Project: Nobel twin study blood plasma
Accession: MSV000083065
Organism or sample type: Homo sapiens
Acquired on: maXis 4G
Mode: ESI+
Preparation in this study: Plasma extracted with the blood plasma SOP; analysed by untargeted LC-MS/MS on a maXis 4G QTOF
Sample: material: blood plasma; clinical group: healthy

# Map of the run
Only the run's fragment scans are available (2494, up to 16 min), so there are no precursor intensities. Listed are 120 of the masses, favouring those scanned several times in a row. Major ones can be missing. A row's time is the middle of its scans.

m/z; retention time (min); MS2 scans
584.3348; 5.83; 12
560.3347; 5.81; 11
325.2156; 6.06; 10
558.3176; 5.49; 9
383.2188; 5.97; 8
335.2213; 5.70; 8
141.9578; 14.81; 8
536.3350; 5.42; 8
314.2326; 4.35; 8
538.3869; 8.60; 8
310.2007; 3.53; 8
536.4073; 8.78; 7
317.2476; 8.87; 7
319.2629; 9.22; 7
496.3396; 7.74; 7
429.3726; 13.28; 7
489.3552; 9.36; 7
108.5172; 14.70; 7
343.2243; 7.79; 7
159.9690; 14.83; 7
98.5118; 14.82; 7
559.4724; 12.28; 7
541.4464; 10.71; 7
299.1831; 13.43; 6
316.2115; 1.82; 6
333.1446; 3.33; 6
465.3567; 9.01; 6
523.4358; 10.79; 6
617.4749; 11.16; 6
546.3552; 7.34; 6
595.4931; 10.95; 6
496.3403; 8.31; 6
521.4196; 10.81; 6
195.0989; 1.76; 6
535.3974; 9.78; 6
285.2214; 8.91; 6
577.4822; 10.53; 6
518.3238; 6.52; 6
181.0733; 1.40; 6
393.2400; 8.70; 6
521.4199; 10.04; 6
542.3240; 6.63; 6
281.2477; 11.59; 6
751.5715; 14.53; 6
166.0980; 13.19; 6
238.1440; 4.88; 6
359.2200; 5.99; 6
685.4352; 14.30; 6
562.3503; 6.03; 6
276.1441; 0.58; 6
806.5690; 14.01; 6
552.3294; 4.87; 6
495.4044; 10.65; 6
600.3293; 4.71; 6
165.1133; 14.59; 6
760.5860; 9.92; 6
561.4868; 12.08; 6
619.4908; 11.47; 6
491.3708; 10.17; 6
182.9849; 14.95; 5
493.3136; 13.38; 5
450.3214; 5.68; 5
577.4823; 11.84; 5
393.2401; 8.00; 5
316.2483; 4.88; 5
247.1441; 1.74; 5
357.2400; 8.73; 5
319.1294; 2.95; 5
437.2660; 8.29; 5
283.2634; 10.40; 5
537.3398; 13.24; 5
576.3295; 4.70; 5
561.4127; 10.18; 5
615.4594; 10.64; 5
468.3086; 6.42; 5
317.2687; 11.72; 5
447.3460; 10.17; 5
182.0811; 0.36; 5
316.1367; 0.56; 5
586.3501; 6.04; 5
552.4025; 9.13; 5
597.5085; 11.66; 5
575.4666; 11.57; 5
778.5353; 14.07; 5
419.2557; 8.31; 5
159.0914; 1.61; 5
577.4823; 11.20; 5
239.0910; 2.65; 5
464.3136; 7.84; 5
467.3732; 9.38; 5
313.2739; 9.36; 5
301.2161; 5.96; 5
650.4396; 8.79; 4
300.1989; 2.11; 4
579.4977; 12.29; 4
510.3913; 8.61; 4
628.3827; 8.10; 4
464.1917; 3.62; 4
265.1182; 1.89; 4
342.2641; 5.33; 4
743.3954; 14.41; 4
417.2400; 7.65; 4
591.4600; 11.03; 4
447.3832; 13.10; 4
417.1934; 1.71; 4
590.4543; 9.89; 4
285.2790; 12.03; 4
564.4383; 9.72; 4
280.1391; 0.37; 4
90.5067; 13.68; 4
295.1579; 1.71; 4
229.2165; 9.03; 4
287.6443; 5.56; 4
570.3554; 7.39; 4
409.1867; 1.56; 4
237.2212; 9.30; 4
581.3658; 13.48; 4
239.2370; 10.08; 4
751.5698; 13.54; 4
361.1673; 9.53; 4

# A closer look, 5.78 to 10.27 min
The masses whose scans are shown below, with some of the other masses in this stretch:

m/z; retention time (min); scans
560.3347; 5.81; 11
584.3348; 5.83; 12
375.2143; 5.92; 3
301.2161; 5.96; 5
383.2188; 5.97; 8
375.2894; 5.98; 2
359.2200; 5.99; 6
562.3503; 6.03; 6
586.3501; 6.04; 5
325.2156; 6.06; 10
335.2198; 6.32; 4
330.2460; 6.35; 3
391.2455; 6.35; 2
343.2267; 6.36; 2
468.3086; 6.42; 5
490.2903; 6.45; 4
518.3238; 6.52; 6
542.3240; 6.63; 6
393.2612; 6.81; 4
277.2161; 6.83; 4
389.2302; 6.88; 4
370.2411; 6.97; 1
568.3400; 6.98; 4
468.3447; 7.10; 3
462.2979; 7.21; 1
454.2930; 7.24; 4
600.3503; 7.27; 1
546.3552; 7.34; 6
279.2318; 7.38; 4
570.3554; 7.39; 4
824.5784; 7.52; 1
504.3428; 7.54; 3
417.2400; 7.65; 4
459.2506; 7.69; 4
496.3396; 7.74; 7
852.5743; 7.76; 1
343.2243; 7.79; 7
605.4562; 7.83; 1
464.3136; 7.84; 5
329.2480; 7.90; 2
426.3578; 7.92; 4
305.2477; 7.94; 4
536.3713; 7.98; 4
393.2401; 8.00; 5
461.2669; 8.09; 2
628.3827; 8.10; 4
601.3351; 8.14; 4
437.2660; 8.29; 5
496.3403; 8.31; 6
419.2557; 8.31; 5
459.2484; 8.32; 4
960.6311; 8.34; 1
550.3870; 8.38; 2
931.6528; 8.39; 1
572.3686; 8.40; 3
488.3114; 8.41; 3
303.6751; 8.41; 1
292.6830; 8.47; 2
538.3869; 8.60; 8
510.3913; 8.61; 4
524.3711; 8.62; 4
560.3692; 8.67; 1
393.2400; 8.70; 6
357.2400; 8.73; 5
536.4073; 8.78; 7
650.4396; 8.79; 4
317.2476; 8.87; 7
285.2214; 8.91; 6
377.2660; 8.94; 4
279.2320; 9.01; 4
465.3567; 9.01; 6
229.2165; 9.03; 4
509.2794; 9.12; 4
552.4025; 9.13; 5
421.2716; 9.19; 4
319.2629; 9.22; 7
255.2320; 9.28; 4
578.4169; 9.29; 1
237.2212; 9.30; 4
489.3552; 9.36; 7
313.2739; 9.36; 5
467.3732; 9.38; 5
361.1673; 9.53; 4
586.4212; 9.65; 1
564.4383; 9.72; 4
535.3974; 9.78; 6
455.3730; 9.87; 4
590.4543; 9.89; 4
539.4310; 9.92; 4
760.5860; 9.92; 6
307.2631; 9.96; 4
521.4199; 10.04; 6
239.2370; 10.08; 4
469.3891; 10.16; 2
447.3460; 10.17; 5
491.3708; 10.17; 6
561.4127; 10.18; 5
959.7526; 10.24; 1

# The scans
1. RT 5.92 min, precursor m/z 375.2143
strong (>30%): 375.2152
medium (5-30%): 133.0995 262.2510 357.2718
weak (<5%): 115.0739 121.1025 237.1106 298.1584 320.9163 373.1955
Ion formula probably C20H32NaO5+. A better scan would help confirm this.

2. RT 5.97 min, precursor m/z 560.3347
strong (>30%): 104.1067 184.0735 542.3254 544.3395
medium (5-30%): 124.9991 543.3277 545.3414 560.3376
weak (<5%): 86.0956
Probably LPC 20:4;O, C28H50NO8P, as [M+H]+.

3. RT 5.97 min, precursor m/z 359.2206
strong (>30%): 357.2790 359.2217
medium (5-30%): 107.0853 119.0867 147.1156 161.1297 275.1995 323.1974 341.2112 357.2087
Small ions: 107.0853 C8H11+. No formula scored well. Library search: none.

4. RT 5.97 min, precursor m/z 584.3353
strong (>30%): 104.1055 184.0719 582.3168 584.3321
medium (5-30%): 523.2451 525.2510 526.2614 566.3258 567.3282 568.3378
Composition C30H51NO8P+; not identified further. A better scan would help confirm this.

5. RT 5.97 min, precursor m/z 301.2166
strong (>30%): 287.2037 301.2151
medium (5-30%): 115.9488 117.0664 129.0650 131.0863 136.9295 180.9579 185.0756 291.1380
Ion formula probably C20H29O2+. A better scan would help confirm this. Much of the strong signal is not assigned to this ion.

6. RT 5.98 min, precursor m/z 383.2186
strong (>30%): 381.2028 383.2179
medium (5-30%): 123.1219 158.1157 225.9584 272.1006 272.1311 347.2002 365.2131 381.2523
Ion formula probably C22H32NaO4+. A better scan would help confirm this.

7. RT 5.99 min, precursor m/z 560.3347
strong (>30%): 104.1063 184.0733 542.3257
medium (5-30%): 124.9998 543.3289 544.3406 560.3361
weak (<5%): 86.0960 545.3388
Composition C28H51NO8P+; not identified further.

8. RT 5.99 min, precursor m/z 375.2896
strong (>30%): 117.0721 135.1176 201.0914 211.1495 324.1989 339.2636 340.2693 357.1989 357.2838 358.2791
Ion formula probably C24H39O3+. Much of the strong signal is not assigned to this ion.

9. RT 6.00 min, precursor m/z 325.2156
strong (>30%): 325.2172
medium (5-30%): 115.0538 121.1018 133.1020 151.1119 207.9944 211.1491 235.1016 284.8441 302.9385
Ion formula probably C22H29O2+. A better scan would help confirm this.

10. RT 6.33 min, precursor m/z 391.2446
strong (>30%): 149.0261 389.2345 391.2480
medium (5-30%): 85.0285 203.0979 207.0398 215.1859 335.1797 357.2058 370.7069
Small ions: 85.0285 C4H5O2+. No formula scored well. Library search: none.

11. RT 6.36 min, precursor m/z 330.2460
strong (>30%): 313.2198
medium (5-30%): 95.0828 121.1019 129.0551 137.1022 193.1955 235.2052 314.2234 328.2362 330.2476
Ion formula probably C18H36NO2S+.
Fragment ions: 121.1019 = C9H13+; 193.1955 = C14H25+ (C4H11NO2S lost); 235.2052 = C16H27O+; 313.2198 = C18H33O2S+ (NH3 lost); 330.2476 = C18H36NO2S+ precursor

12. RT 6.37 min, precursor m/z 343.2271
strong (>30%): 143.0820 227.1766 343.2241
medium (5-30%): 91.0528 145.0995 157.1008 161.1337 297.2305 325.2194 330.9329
Ion formula probably C22H31O3+. Much of the strong signal is not assigned to this ion.

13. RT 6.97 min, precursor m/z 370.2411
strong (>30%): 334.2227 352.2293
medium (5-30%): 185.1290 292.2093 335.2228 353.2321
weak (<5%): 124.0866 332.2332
Ion formula probably C20H36NO3S+.
Fragment ions: 292.2093 = C18H30NS+ (C2H6O3 lost); 352.2293 = C20H34NO2S+ (H2O lost)

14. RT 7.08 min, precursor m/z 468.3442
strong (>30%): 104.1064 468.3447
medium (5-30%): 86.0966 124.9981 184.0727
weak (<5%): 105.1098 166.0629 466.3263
Probably LPC O-15:0, C23H50NO6P, as [M+H]+.
Fragment ions: 86.0966 = C5H12N+; 104.1064 = C5H14NO+; 166.0629 = C5H13NO3P+; 184.0727 = C5H15NO4P+; 468.3447 = C23H51NO6P+ precursor

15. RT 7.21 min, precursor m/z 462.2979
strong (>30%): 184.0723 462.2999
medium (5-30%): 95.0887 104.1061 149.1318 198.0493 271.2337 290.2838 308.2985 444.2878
Precursor loses H2O to 444.2878. Small ions: 149.1318 C11H17+. No formula scored well. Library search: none.

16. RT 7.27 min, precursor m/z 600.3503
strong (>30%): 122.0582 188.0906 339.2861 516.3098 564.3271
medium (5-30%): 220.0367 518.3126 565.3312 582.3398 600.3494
Precursor loses H2O to 582.3398, 2 H2O to 564.3271. No formula scored well. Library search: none.

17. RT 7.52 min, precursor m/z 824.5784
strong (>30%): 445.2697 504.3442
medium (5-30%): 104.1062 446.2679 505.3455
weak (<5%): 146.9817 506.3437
A weak lead: PC 38:5;O, C46H82NO9P, [M+H]+. This spectrum alone may not be enough to confirm it.
Fragment ions: 104.1062 = C5H14NO+; 445.2697 = C23H42O6P+; 446.2679 = C29H36NO3+; 504.3442 = C26H51NO6P+

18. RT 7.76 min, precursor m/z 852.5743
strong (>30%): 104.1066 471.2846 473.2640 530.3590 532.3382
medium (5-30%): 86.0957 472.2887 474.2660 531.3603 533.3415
Ion formula probably C47H83NO10P+.
Fragment ions: 86.0957 = C5H12N+; 104.1066 = C5H14NO+; 473.2640 = C24H42O7P+; 530.3590 = C28H53NO6P+; 532.3382 = C27H51NO7P+

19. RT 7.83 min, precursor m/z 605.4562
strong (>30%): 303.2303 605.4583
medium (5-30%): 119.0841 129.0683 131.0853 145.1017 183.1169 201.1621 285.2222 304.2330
Composition C40H61O4+; not identified further.
Fragment ions: 131.0853 = C10H11+; 145.1017 = C11H13+; 183.1169 = C14H15+; 303.2303 = C20H31O2+; 605.4583 = C40H61O4+ precursor

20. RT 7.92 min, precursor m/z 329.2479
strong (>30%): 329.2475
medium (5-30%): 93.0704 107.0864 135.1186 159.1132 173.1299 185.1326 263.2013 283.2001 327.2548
Ion formula probably C22H33O2+. A better scan would help confirm this.

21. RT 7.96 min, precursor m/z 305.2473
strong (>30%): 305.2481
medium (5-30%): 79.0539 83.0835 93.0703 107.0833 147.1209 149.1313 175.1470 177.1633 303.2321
Composition C20H33O2+; not identified further.

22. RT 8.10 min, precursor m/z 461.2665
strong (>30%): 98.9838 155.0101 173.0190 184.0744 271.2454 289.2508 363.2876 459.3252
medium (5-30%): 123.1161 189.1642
Small ions: 123.1161 C9H15+. No formula scored well. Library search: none.

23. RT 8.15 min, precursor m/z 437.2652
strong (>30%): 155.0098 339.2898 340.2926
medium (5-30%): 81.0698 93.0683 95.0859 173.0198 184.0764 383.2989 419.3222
Ion formula probably C21H42O7P+.

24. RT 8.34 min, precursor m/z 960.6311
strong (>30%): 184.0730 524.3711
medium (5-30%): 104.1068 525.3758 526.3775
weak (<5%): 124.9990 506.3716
Ion formula probably C54H91NO11P+. Much of the strong signal is not assigned to this ion.

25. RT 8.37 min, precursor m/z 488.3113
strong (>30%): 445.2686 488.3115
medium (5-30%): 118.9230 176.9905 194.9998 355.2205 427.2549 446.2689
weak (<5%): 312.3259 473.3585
A weak lead: LPE O-18:1, C23H48NO6P, [M+Na]+.
Fragment ions: 312.3259 = C20H42NO+ (C3H6NaO5P lost); 445.2686 = C21H43NaO6P+ (C2H5N lost); 488.3115 = C23H48NNaO6P+ precursor

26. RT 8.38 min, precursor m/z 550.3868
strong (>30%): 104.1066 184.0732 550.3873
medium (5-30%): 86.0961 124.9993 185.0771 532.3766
[M+H]+ of LPC 20:1, C28H56NO7P (rule-based lipid annotation).
Fragment ions: 86.0961 = C5H12N+; 104.1066 = C5H14NO+; 124.9993 = C2H6O4P+; 184.0732 = C5H15NO4P+; 532.3766 = C28H55NO6P+ (H2O lost); 550.3873 = C28H57NO7P+ precursor

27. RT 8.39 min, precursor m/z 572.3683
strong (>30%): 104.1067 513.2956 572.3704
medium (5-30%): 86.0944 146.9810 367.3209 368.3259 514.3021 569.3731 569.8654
Elutes with scan 26, and together they fit one molecule, C28H56NO7P, as [M+H]+ there and [M+Na]+ here. That would make the ion C28H56NNaO7P+.
Fragment ions: 104.1067 = C5H14NO+; 146.9810 = C2H5NaO4P+; 367.3209 = C23H43O3+; 513.2956 = C25H47NaO7P+ (C3H9N lost); 572.3704 = C28H56NNaO7P+ precursor

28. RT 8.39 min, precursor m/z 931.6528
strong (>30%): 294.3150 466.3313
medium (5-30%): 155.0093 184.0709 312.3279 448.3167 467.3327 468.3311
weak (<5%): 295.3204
Appears at about the same time as scan 25, and the two masses fit one molecule, C23H48NO6P, as [M+Na]+ there and [2M+H]+ here. That would make the ion C46H97N2O12P2+.
Fragment ions: 294.3150 = C20H40N+; 448.3167 = C23H47NO5P+; 466.3313 = C30H44NO3+; 468.3311 = C26H46NO6+

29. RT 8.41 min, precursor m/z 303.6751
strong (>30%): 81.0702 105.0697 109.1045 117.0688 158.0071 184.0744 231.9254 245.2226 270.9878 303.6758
No formula scored well. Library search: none.

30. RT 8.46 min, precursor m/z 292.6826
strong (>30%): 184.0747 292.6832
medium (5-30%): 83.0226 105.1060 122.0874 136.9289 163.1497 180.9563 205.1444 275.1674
No formula scored well. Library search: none.

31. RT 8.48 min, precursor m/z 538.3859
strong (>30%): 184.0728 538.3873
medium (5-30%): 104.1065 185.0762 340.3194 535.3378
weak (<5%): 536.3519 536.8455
Lipid: LPC 19:0 (C27H56NO7P, [M+H]+).
Fragment ions: 104.1065 = C5H14NO+; 184.0728 = C5H15NO4P+; 340.3194 = C21H42NO2+ (C6H15O5P lost); 538.3873 = C27H57NO7P+ precursor

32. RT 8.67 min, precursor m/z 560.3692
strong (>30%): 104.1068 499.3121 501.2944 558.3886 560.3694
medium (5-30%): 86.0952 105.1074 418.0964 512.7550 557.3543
Elutes with scan 31, and together they fit one molecule, C27H56NO7P, as [M+H]+ there and [M+Na]+ here. A weak lead: LPC 19:0, C27H56NO7P, [M+Na]+.

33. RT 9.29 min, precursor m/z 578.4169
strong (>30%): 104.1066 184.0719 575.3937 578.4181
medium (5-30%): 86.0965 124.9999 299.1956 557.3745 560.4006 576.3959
Fragments are those of a lysophosphatidylcholine. Mass fits LPC 22:1, C30H60NO7P, as [M+H]+.
Fragment ions: 86.0965 = C5H12N+; 104.1066 = C5H14NO+; 124.9999 = C2H6O4P+; 578.4181 = C30H61NO7P+ precursor

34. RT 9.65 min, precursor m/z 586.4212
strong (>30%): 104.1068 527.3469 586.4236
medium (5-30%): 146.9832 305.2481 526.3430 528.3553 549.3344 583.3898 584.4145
Precursor loses C3H9N to 527.3469. Small ions: 104.1068 C5H14NO+. No formula scored well. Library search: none.

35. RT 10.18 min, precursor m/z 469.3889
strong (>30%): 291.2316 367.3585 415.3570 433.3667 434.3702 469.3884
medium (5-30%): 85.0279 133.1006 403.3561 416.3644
Ion formula probably C28H53O5+.
Fragment ions: 85.0279 = C4H5O2+; 133.1006 = C10H13+; 403.3561 = C27H47O2+; 415.3570 = C28H47O2+ (3 H2O lost); 416.3644 = C28H48O2+•; 433.3667 = C28H49O3+ (2 H2O lost); 469.3884 = C28H53O5+ precursor

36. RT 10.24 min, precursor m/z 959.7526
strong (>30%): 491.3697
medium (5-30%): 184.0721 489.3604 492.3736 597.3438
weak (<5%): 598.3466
Ion formula probably C56H104NaO10+. This ion alone may not settle the call.
Fragment ions: 491.3697 = C28H52NaO5+

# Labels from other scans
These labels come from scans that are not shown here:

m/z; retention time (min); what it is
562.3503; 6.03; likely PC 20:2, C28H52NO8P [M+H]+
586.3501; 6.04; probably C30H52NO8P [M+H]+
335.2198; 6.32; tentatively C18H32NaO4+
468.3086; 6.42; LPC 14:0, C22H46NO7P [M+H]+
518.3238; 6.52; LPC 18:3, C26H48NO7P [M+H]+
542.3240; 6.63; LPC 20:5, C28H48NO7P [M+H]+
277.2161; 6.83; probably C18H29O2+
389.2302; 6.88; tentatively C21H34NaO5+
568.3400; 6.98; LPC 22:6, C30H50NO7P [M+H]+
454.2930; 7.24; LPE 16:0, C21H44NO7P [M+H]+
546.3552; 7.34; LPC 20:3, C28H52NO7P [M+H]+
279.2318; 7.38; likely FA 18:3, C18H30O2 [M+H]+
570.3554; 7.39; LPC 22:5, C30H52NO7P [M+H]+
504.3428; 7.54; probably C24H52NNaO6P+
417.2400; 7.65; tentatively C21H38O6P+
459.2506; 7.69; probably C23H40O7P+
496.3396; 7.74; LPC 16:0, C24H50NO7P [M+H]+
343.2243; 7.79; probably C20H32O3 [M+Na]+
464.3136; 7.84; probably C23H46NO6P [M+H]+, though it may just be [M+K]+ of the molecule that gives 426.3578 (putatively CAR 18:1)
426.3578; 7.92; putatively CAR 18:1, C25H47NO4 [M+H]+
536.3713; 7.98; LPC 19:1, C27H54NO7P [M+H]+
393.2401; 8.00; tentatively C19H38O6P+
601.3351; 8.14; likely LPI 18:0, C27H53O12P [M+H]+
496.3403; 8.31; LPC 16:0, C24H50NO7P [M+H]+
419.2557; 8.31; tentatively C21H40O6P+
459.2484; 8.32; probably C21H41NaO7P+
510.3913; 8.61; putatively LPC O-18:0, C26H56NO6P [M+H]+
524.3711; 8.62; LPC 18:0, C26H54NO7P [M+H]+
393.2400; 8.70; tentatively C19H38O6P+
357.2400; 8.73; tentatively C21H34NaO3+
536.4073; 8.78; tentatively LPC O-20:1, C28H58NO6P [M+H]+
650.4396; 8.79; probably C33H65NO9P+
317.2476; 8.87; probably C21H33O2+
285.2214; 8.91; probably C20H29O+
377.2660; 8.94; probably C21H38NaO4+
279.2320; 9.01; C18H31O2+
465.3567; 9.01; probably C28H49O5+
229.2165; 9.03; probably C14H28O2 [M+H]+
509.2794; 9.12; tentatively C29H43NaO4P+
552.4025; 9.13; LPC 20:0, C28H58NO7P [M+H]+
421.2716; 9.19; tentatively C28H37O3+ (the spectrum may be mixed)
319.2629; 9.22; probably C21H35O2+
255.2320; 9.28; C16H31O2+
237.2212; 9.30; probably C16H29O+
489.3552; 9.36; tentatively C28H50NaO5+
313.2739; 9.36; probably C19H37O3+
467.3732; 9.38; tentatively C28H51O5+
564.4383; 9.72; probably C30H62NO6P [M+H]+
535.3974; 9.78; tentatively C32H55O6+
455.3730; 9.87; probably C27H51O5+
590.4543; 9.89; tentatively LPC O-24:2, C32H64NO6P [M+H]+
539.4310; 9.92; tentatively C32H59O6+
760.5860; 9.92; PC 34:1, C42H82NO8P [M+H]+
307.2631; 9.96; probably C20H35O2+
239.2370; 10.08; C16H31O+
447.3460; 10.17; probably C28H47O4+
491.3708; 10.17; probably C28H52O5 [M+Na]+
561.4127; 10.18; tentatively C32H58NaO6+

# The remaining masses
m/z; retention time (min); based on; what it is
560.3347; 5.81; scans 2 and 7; likely LPC 20:4;O, C28H50NO8P [M+H]+
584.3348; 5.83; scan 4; probably C30H51NO8P+
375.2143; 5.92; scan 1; tentatively C20H32NaO5+
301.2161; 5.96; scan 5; tentatively C20H29O2+ (the spectrum may be mixed)
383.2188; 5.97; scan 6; tentatively C22H32NaO4+
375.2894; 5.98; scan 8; tentatively C24H39O3+ (the spectrum may be mixed)
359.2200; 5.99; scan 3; unknown
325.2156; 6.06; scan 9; tentatively C22H29O2+
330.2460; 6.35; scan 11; tentatively C18H36NO2S+
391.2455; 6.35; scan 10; unknown
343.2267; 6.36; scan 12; tentatively C22H31O3+ (the spectrum may be mixed)
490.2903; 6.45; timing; probably [M+Na]+ of the molecule that gives 468.3086 (LPC 14:0)
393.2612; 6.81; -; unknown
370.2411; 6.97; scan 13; tentatively C20H36NO3S+
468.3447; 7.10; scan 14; likely LPC O-15:0, C23H50NO6P [M+H]+
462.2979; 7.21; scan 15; unknown
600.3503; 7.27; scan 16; unknown
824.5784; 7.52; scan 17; tentatively PC 38:5;O, C46H82NO9P [M+H]+
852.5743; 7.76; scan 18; tentatively C47H83NO10P+
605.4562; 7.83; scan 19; C40H61O4+
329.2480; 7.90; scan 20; tentatively C22H33O2+
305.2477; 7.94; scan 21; probably C20H33O2+
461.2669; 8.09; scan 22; unknown
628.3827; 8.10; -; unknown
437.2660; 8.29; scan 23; tentatively C21H42O7P+
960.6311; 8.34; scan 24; tentatively C54H91NO11P+ (the spectrum may be mixed)
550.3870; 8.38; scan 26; LPC 20:1, C28H56NO7P [M+H]+
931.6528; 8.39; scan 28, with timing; probably [2M+H]+ of the molecule that gives 488.3114 (tentatively LPE O-18:1)
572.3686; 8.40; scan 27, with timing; probably [M+Na]+ of the molecule that gives 550.3870 (LPC 20:1)
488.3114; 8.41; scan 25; tentatively LPE O-18:1, C23H48NO6P [M+Na]+
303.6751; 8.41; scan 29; unknown
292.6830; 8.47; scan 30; unknown
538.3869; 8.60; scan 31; LPC 19:0, C27H56NO7P [M+H]+
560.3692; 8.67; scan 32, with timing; probably [M+Na]+ of the molecule that gives 538.3869 (LPC 19:0)
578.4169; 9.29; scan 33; LPC 22:1, C30H60NO7P [M+H]+
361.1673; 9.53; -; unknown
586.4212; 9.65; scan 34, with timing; probably [M+Na]+ of the molecule that gives 564.4383 (C30H62NO6P)
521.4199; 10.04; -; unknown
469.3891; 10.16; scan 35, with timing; probably [M+H]+ of the molecule that gives 491.3708 (C28H52O5)
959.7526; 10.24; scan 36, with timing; probably [2M+Na]+ of the molecule that gives 491.3708 (C28H52O5)

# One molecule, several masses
- At 6.42 min, 2 masses probably come from one molecule, LPC 14:0 (C22H46NO7P): 468.3086 [M+H]+ and 490.2903 [M+Na]+.
- At 8.38 min, 2 masses probably come from one molecule, LPC 20:1 (C28H56NO7P): 550.3870 [M+H]+ and 572.3686 [M+Na]+.
- At 8.41 min, 2 masses probably come from one molecule, tentatively LPE O-18:1 (C23H48NO6P): 488.3114 [M+Na]+ and 931.6528 [2M+H]+.
- At 8.60 min, 2 masses probably come from one molecule, LPC 19:0 (C27H56NO7P): 538.3869 [M+H]+ and 560.3692 [M+Na]+.
- At 9.72 min, 2 masses probably come from one molecule, C30H62NO6P: 564.4383 [M+H]+ and 586.4212 [M+Na]+.
- At 10.17 min, 3 masses probably come from one molecule, C28H52O5: 491.3708 [M+Na]+, 469.3891 [M+H]+ and 959.7526 [2M+Na]+.